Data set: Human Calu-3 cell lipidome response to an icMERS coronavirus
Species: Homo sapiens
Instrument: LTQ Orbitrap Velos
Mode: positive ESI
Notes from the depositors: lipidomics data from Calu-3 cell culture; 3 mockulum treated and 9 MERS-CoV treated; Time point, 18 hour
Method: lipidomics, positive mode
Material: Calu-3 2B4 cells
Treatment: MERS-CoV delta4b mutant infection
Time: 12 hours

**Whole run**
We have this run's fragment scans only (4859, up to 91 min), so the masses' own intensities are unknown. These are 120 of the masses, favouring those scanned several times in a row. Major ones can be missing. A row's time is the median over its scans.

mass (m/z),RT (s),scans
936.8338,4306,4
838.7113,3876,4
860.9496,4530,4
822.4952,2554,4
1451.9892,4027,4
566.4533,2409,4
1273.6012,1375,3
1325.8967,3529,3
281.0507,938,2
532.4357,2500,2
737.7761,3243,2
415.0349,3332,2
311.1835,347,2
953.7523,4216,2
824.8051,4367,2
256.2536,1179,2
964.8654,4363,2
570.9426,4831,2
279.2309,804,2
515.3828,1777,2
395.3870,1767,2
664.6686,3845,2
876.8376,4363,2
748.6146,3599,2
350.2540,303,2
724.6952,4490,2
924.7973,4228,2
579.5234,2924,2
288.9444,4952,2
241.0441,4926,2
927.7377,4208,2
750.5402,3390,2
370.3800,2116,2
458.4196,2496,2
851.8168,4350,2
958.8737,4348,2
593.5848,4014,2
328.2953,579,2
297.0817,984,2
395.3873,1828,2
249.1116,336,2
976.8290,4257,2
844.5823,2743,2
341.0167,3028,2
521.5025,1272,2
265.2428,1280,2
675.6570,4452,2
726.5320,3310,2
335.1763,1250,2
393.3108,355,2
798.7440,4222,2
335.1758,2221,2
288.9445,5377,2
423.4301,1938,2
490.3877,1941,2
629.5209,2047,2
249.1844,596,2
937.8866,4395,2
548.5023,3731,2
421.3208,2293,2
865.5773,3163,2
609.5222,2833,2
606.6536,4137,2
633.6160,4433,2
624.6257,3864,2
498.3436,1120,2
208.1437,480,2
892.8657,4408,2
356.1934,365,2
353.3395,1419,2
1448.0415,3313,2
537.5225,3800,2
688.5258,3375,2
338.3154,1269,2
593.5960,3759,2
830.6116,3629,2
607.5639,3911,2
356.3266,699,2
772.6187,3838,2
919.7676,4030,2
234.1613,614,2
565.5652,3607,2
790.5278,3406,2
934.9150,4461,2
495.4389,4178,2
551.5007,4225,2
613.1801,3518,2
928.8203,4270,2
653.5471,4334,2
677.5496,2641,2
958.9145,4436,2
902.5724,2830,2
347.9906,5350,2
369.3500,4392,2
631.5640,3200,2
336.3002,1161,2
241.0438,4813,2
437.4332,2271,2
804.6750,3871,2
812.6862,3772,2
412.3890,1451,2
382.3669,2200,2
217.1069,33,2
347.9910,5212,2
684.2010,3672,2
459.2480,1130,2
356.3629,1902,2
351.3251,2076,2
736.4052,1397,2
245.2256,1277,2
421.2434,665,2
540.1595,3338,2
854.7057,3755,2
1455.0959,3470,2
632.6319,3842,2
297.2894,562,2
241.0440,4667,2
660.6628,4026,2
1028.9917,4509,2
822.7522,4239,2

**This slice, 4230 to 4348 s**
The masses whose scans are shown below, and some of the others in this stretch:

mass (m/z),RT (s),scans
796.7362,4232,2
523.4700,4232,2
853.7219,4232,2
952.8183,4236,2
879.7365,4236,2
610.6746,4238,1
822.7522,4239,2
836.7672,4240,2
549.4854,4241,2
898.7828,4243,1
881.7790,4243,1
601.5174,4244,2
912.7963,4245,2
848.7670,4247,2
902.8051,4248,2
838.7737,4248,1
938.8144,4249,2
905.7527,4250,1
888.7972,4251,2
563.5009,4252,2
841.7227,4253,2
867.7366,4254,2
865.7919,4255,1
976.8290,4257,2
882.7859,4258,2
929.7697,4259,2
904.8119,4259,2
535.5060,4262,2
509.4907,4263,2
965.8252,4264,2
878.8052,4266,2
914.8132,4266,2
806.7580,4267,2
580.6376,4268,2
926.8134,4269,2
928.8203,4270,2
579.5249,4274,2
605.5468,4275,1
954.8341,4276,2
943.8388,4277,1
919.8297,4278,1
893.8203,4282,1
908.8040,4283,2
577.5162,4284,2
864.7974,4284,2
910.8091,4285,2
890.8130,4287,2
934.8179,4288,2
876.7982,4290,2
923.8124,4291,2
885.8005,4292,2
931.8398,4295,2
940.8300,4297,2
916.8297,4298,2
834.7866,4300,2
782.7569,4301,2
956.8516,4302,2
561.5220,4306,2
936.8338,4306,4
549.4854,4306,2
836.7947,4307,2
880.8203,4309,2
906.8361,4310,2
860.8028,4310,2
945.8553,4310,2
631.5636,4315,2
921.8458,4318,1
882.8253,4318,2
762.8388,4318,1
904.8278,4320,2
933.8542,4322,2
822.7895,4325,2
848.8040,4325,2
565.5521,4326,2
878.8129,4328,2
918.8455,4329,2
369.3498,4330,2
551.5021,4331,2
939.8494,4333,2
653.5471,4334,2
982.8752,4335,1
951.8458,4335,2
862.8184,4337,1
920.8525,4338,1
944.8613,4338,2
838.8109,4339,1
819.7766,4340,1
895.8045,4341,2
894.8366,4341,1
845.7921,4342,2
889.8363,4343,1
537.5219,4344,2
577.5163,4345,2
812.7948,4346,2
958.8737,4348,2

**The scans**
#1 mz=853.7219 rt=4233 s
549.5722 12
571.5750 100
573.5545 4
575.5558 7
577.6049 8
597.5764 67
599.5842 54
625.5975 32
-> Ion formula C53H98NaO6+; adduct and structure open. A better scan would help confirm this.

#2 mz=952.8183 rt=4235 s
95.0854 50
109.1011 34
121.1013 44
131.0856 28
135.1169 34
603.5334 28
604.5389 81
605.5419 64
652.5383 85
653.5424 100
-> Ion formula C61H108NO6+; adduct and structure open. The selected precursor is its M+2 isotope peak. Estimated probability 0.96.

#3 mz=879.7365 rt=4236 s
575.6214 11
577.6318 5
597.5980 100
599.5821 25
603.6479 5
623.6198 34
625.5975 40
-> Ion formula C55H100NaO6+; adduct and structure open. A better scan would help confirm this.

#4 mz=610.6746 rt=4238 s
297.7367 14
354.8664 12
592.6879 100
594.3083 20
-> Likely inorganic or metal-containing ion. Estimated probability 0.65.

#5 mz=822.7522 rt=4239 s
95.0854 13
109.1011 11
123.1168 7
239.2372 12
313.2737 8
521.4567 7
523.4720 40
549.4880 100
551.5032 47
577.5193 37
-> Lipid: TG 48:1 (C51H96O6, [M+NH4]+). Only the total of carbons and double bonds is known.
Annotated peaks:
  95.0854 C7H11+
  109.1011 C8H13+
  123.1168 C9H15+
  239.2372 C16H31O+
  313.2737 C19H37O3+
  521.4567 C33H61O4+
  523.4720 C33H63O4+
  549.4880 C35H65O4+
  551.5032 C35H67O4+
  577.5193 C37H69O4+

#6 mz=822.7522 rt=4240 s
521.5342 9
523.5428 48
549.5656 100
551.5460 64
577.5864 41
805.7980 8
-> Best ion formula, uncertain: C51H100NO6+. A better scan would help confirm this.

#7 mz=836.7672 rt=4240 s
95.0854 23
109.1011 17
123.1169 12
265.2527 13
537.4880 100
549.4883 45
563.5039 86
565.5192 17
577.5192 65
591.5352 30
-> Level 3: TG 49:1 | C52H98O6 | [M+NH4]+.
Annotated peaks:
  95.0854 C7H11+
  109.1011 C8H13+
  123.1169 C9H15+
  265.2527 C18H33O+
  537.4880 C34H65O4+
  549.4883 C35H65O4+
  563.5039 C36H67O4+
  565.5192 C36H69O4+
  577.5192 C37H69O4+
  591.5352 C38H71O4+

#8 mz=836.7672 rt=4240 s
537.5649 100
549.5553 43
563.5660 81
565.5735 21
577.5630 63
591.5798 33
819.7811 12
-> Best ion formula, uncertain: C52H102NO6+. A better scan would help confirm this.

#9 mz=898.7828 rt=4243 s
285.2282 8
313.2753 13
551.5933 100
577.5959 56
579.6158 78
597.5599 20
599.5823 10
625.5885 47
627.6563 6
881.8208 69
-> Best ion formula, uncertain: C57H104NO6+.

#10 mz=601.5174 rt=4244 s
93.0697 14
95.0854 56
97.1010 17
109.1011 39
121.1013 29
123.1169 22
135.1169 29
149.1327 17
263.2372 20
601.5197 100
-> Best ion formula, uncertain: C39H69O4+. Estimated probability 0.85.
Annotated peaks:
  93.0697 C7H9+
  95.0854 C7H11+
  97.1010 C7H13+
  109.1011 C8H13+
  121.1013 C9H13+
  123.1169 C9H15+
  135.1169 C10H15+
  149.1327 C11H17+
  263.2372 C18H31O+
  601.5197 C39H69O4+ precursor

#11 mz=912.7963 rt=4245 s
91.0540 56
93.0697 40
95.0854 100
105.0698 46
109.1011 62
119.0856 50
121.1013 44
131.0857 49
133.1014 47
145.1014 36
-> [M+NH4]+ of TG 55:5, C58H102O6 (rule-based lipid annotation). Only the total of carbons and double bonds is known.
Annotated peaks:
  91.0540 C7H7+
  93.0697 C7H9+
  95.0854 C7H11+
  105.0698 C8H9+
  109.1011 C8H13+
  119.0856 C9H11+
  121.1013 C9H13+
  131.0857 C10H11+
  133.1014 C10H13+
  145.1014 C11H13+

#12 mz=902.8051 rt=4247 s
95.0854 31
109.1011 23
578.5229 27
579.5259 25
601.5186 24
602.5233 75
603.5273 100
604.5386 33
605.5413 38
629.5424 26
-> Small ions: 109.1011 C8H13+, 95.0854 C7H11+.

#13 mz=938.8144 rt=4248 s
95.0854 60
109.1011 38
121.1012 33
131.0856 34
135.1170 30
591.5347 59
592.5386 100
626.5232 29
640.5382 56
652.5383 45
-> Lipid: TG 57:6 (C60H104O6, [M+NH4]+).
Annotated peaks:
  95.0854 C7H11+
  109.1011 C8H13+
  121.1012 C9H13+
  131.0856 C10H11+
  135.1170 C10H15+
  591.5347 C38H71O4+

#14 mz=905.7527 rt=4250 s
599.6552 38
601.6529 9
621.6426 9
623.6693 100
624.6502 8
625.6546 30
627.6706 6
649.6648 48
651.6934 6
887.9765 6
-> Best ion formula, uncertain: C57H102NaO6+.
Annotated peaks:
  623.6693 C42H87O2+

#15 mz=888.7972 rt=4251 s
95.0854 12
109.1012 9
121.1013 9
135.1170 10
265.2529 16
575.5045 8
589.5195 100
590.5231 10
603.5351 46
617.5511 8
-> Lipid: TG 53:3 (C56H102O6, [M+NH4]+).
Annotated peaks:
  95.0854 C7H11+
  109.1012 C8H13+
  121.1013 C9H13+
  135.1170 C10H15+
  265.2529 C18H33O+
  575.5045 C37H67O4+
  589.5195 C38H69O4+
  603.5351 C39H71O4+
  617.5511 C40H73O4+

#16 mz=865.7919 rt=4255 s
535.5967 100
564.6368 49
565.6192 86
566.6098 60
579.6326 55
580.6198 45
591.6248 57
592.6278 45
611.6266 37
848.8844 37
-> Best ion formula, uncertain: C53H105N2O6+. This ion alone may not settle the call.

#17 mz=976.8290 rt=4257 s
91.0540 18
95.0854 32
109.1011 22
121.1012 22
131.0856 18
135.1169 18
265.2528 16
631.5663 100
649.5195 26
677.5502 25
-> Lipid: TG 60:8 (C63H106O6, [M+NH4]+).
Annotated peaks:
  91.0540 C7H7+
  95.0854 C7H11+
  109.1011 C8H13+
  121.1012 C9H13+
  131.0856 C10H11+
  135.1169 C10H15+
  265.2528 C18H33O+
  631.5663 C41H75O4+
  649.5195 C43H69O4+
  677.5502 C45H73O4+

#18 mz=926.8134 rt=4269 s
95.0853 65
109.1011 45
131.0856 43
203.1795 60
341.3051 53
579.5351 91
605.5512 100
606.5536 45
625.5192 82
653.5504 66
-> triacylglycerol; TG 56:5; C59H104O6; [M+NH4]+.
Annotated peaks:
  95.0853 C7H11+
  109.1011 C8H13+
  131.0856 C10H11+
  203.1795 C15H23+
  341.3051 C21H41O3+
  579.5351 C37H71O4+
  605.5512 C39H73O4+
  625.5192 C41H69O4+
  653.5504 C43H73O4+

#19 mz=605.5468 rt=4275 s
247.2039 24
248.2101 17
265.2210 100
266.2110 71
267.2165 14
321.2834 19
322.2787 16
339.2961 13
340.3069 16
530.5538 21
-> Best ion formula, uncertain: C39H73O4+. A better scan would help confirm this. Much of the strong signal is not assigned to this ion.

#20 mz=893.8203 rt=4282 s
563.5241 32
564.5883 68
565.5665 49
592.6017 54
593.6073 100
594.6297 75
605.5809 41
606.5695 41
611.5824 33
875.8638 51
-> Best ion formula, uncertain: C55H109N2O6+. This ion alone may not settle the call.

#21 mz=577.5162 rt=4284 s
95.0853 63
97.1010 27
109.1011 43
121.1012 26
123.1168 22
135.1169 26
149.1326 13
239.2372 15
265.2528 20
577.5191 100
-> Ion formula C37H69O4+; adduct and structure open. Estimated probability 1.00.
Annotated peaks:
  95.0853 C7H11+
  97.1010 C7H13+
  109.1011 C8H13+
  121.1012 C9H13+
  123.1168 C9H15+
  135.1169 C10H15+
  149.1326 C11H17+
  239.2372 C16H31O+
  265.2528 C18H33O+
  577.5191 C37H69O4+ precursor

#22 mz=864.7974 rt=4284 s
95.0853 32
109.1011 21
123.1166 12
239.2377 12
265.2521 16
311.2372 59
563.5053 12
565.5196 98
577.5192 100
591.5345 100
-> Lipid: TG 51:1 (C54H102O6, [M+NH4]+).
Annotated peaks:
  95.0853 C7H11+
  109.1011 C8H13+
  123.1166 C9H15+
  239.2377 C16H31O+
  265.2521 C18H33O+
  311.2372 C22H31O+
  563.5053 C36H67O4+
  565.5196 C36H69O4+
  577.5192 C37H69O4+
  591.5345 C38H71O4+

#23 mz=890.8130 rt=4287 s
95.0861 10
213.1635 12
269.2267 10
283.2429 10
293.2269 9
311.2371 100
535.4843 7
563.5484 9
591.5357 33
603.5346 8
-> [M+NH4]+ of TG 53:2, C56H104O6 (rule-based lipid annotation).
Annotated peaks:
  95.0861 C7H11+
  213.1635 C16H21+
  269.2267 C20H29+
  283.2429 C21H31+
  293.2269 C22H29+
  311.2371 C22H31O+
  591.5357 C38H71O4+
  603.5346 C39H71O4+

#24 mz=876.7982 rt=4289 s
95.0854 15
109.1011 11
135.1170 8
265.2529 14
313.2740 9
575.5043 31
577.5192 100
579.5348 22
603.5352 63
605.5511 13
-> triacylglycerol; TG 52:2; C55H102O6; [M+NH4]+.
Annotated peaks:
  95.0854 C7H11+
  109.1011 C8H13+
  135.1170 C10H15+
  265.2529 C18H33O+
  313.2740 C19H37O3+
  575.5043 C37H67O4+
  577.5192 C37H69O4+
  579.5348 C37H71O4+
  603.5352 C39H71O4+
  605.5511 C39H73O4+

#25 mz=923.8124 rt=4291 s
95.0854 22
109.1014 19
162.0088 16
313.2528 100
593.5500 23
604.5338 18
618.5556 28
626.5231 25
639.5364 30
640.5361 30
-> Small ions: 109.1014 C8H13+, 95.0854 C7H11+.

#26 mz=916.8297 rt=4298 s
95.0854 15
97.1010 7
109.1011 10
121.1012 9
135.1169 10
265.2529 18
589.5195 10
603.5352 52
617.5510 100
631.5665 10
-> Level 3: TG 55:3 | C58H106O6 | [M+NH4]+.
Annotated peaks:
  95.0854 C7H11+
  97.1010 C7H13+
  109.1011 C8H13+
  121.1012 C9H13+
  135.1169 C10H15+
  265.2529 C18H33O+
  589.5195 C38H69O4+
  603.5352 C39H71O4+
  617.5510 C40H73O4+
  631.5665 C41H75O4+

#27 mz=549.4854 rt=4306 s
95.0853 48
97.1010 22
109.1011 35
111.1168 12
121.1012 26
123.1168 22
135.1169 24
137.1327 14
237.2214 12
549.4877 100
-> Ion formula C35H65O4+; adduct and structure open. Estimated probability 0.99. Class: Glycerolipids.
Annotated peaks:
  95.0853 C7H11+
  97.1010 C7H13+
  109.1011 C8H13+
  111.1168 C8H15+
  121.1012 C9H13+
  123.1168 C9H15+
  135.1169 C10H15+
  137.1327 C10H17+
  237.2214 C16H29O+
  549.4877 C35H65O4+ precursor

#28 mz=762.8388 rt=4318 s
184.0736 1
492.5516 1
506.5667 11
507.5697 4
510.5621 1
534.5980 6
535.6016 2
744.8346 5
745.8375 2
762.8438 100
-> Tentatively hexadecyl-hydroxy-dioctadecylazanium, CCCCCCCCCCCCCCCCCC[N+](O)(CCCCCCCCCCCCCCCC)CCCCCCCCCCCCCCCCCC or a related isomer (C52H108NO, [M]+). Estimated probability 0.69.
Annotated peaks:
  492.5516 C34H70N+
  506.5667 C35H72N+
  510.5621 C34H72NO+
  534.5980 C37H76N+
  744.8346 C52H106N+ (H2O lost)
  762.8438 C52H108NO+ precursor

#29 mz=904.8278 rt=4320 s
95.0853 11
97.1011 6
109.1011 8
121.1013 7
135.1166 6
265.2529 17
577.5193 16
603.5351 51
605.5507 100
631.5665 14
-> Level 3: TG 54:2 | C57H106O6 | [M+NH4]+.
Annotated peaks:
  95.0853 C7H11+
  97.1011 C7H13+
  109.1011 C8H13+
  121.1013 C9H13+
  135.1166 C10H15+
  265.2529 C18H33O+
  577.5193 C37H69O4+
  603.5351 C39H71O4+
  605.5507 C39H73O4+
  631.5665 C41H75O4+

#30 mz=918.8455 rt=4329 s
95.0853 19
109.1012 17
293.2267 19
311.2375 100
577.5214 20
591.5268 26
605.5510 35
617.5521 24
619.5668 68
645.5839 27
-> triacylglycerol; TG 55:2; C58H108O6; [M+NH4]+.
Annotated peaks:
  95.0853 C7H11+
  109.1012 C8H13+
  293.2267 C22H29+
  311.2375 C22H31O+
  577.5214 C37H69O4+
  605.5510 C39H73O4+
  617.5521 C40H73O4+
  619.5668 C40H75O4+
  645.5839 C42H77O4+

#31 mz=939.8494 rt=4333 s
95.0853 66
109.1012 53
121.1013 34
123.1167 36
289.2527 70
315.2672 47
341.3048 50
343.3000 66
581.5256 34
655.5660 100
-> Small ions: 123.1167 C9H15+, 121.1013 C9H13+, 109.1012 C8H13+, 95.0853 C7H11+.

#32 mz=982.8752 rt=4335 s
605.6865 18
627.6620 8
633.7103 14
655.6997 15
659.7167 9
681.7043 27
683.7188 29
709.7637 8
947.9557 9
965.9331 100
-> Best ion formula, uncertain: C63H116NO6+. A better scan would help confirm this.

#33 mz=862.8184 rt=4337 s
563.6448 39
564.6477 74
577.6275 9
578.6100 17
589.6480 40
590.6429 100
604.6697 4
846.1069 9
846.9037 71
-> Best ion formula, uncertain: C55H108NO5+. A better scan would help confirm this.

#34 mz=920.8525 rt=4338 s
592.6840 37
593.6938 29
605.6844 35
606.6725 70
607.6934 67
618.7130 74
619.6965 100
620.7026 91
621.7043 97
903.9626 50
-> Ion formula C58H112NO6+; adduct and structure open. The selected precursor is its M+2 isotope peak.

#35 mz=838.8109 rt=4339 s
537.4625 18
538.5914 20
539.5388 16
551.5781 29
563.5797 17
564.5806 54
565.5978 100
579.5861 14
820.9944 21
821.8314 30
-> Best ion formula, uncertain: C53H106NO5+. The selected precursor is its M+2 isotope peak.

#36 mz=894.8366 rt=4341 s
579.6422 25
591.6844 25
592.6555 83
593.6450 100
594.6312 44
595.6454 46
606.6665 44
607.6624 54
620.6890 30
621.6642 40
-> Best ion formula, uncertain: C56H110NO6+. The selected precursor is its M+2 isotope peak.

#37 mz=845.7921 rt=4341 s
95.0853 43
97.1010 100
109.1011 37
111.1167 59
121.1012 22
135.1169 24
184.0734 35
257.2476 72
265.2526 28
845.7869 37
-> Small ions: 135.1169 C10H15+, 121.1012 C9H13+, 111.1167 C8H15+, 109.1011 C8H13+, 97.1010 C7H13+, 95.0853 C7H11+.

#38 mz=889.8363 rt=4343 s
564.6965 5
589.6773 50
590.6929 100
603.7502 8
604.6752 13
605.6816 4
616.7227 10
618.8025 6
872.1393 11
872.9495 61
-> Best ion formula, uncertain: C57H110NO5+. The selected precursor is its M+1 isotope peak.

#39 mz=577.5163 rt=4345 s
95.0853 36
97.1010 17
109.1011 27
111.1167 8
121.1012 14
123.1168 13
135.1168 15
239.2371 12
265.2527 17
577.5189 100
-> Ion formula C37H69O4+; adduct and structure open. Estimated probability 1.00.
Annotated peaks:
  95.0853 C7H11+
  97.1010 C7H13+
  109.1011 C8H13+
  111.1167 C8H15+
  121.1012 C9H13+
  123.1168 C9H15+
  135.1168 C10H15+
  239.2371 C16H31O+
  265.2527 C18H33O+
  577.5189 C37H69O4+ precursor

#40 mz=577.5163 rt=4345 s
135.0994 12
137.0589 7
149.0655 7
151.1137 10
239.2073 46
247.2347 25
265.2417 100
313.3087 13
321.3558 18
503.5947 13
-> Ion formula C37H69O4+; adduct and structure open. A better scan would help confirm this. Much of the strong signal is not assigned to this ion.

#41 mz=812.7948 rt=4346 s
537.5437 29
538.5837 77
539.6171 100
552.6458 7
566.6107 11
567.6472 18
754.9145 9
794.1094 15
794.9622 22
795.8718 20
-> Best ion formula, uncertain: C51H104NO5+. The selected precursor is its M+2 isotope peak.

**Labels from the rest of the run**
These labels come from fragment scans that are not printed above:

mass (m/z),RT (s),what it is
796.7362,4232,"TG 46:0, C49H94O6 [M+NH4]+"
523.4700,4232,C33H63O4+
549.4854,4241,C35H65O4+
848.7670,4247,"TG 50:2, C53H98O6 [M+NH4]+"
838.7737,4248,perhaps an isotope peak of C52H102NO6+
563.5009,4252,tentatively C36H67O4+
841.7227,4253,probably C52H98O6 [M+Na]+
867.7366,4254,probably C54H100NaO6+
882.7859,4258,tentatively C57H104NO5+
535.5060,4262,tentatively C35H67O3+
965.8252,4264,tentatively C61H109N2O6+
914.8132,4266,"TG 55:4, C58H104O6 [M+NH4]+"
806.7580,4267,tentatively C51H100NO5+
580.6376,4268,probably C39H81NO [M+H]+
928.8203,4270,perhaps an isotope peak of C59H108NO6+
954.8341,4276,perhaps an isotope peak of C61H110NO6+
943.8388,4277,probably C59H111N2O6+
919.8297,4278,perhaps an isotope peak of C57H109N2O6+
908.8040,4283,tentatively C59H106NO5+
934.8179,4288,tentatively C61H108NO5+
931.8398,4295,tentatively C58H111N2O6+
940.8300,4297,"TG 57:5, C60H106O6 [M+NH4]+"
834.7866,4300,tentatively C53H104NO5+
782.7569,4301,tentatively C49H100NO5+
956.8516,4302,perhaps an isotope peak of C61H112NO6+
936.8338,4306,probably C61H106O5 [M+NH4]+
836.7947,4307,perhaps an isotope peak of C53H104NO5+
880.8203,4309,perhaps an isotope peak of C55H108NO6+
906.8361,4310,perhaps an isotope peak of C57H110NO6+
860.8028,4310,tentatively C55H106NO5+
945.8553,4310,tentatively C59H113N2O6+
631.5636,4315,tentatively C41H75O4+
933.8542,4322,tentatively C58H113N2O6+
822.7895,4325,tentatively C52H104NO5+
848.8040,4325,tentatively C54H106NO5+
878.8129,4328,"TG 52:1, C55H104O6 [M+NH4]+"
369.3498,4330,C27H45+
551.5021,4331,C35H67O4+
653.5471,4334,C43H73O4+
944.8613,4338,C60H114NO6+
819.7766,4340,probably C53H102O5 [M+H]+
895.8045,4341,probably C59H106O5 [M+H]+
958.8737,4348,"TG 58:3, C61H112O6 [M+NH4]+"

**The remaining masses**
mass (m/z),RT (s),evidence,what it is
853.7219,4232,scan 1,probably C53H98NaO6+
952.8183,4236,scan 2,perhaps an isotope peak of C61H108NO6+
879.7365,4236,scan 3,probably C55H100NaO6+
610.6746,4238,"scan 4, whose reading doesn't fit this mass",not assigned
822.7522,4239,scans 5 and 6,"TG 48:1, C51H96O6 [M+NH4]+"
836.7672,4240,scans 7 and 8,"TG 49:1, C52H98O6 [M+NH4]+"
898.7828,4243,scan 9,tentatively C57H104NO6+
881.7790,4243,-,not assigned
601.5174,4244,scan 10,tentatively C39H69O4+
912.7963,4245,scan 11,"TG 55:5, C58H102O6 [M+NH4]+"
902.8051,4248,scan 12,not assigned
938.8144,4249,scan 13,"TG 57:6, C60H104O6 [M+NH4]+"
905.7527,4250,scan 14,tentatively C57H102NaO6+
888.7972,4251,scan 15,"TG 53:3, C56H102O6 [M+NH4]+"
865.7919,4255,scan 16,tentatively C53H105N2O6+
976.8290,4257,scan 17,"TG 60:8, C63H106O6 [M+NH4]+"
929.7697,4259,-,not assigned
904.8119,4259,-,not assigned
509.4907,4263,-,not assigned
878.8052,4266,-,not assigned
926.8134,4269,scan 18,"TG 56:5, C59H104O6 [M+NH4]+"
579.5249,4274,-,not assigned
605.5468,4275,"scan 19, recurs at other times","tentatively C39H73O4+ (the spectrum may be mixed) (perhaps background, or a peak's tail)"
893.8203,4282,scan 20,tentatively C55H109N2O6+
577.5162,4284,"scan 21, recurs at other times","C37H69O4+ (perhaps background, or a peak's tail)"
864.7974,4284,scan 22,"TG 51:1, C54H102O6 [M+NH4]+"
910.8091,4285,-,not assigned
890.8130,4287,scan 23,"TG 53:2, C56H104O6 [M+NH4]+"
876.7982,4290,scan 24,"TG 52:2, C55H102O6 [M+NH4]+"
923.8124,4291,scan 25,not assigned
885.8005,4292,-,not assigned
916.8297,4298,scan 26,"TG 55:3, C58H106O6 [M+NH4]+"
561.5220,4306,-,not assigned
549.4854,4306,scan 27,C35H65O4+
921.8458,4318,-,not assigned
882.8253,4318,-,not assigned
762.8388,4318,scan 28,"tentatively hexadecyl-hydroxy-dioctadecylazanium or an isomer, C52H108NO [M]+, usually a lab contaminant"
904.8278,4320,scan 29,"TG 54:2, C57H106O6 [M+NH4]+"
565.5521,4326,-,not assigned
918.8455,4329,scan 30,"TG 55:2, C58H108O6 [M+NH4]+"
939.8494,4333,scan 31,not assigned
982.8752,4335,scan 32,tentatively C63H116NO6+
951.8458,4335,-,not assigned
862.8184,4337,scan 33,tentatively C55H108NO5+
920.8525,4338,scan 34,perhaps an isotope peak of C58H112NO6+
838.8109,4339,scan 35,perhaps an isotope peak of C53H106NO5+
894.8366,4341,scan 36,perhaps an isotope peak of C56H110NO6+
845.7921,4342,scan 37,not assigned
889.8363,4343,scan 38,perhaps an isotope peak of C57H110NO5+
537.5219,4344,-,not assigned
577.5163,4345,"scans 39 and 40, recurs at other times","C37H69O4+ (perhaps background, or a peak's tail)"
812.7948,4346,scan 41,perhaps an isotope peak of C51H104NO5+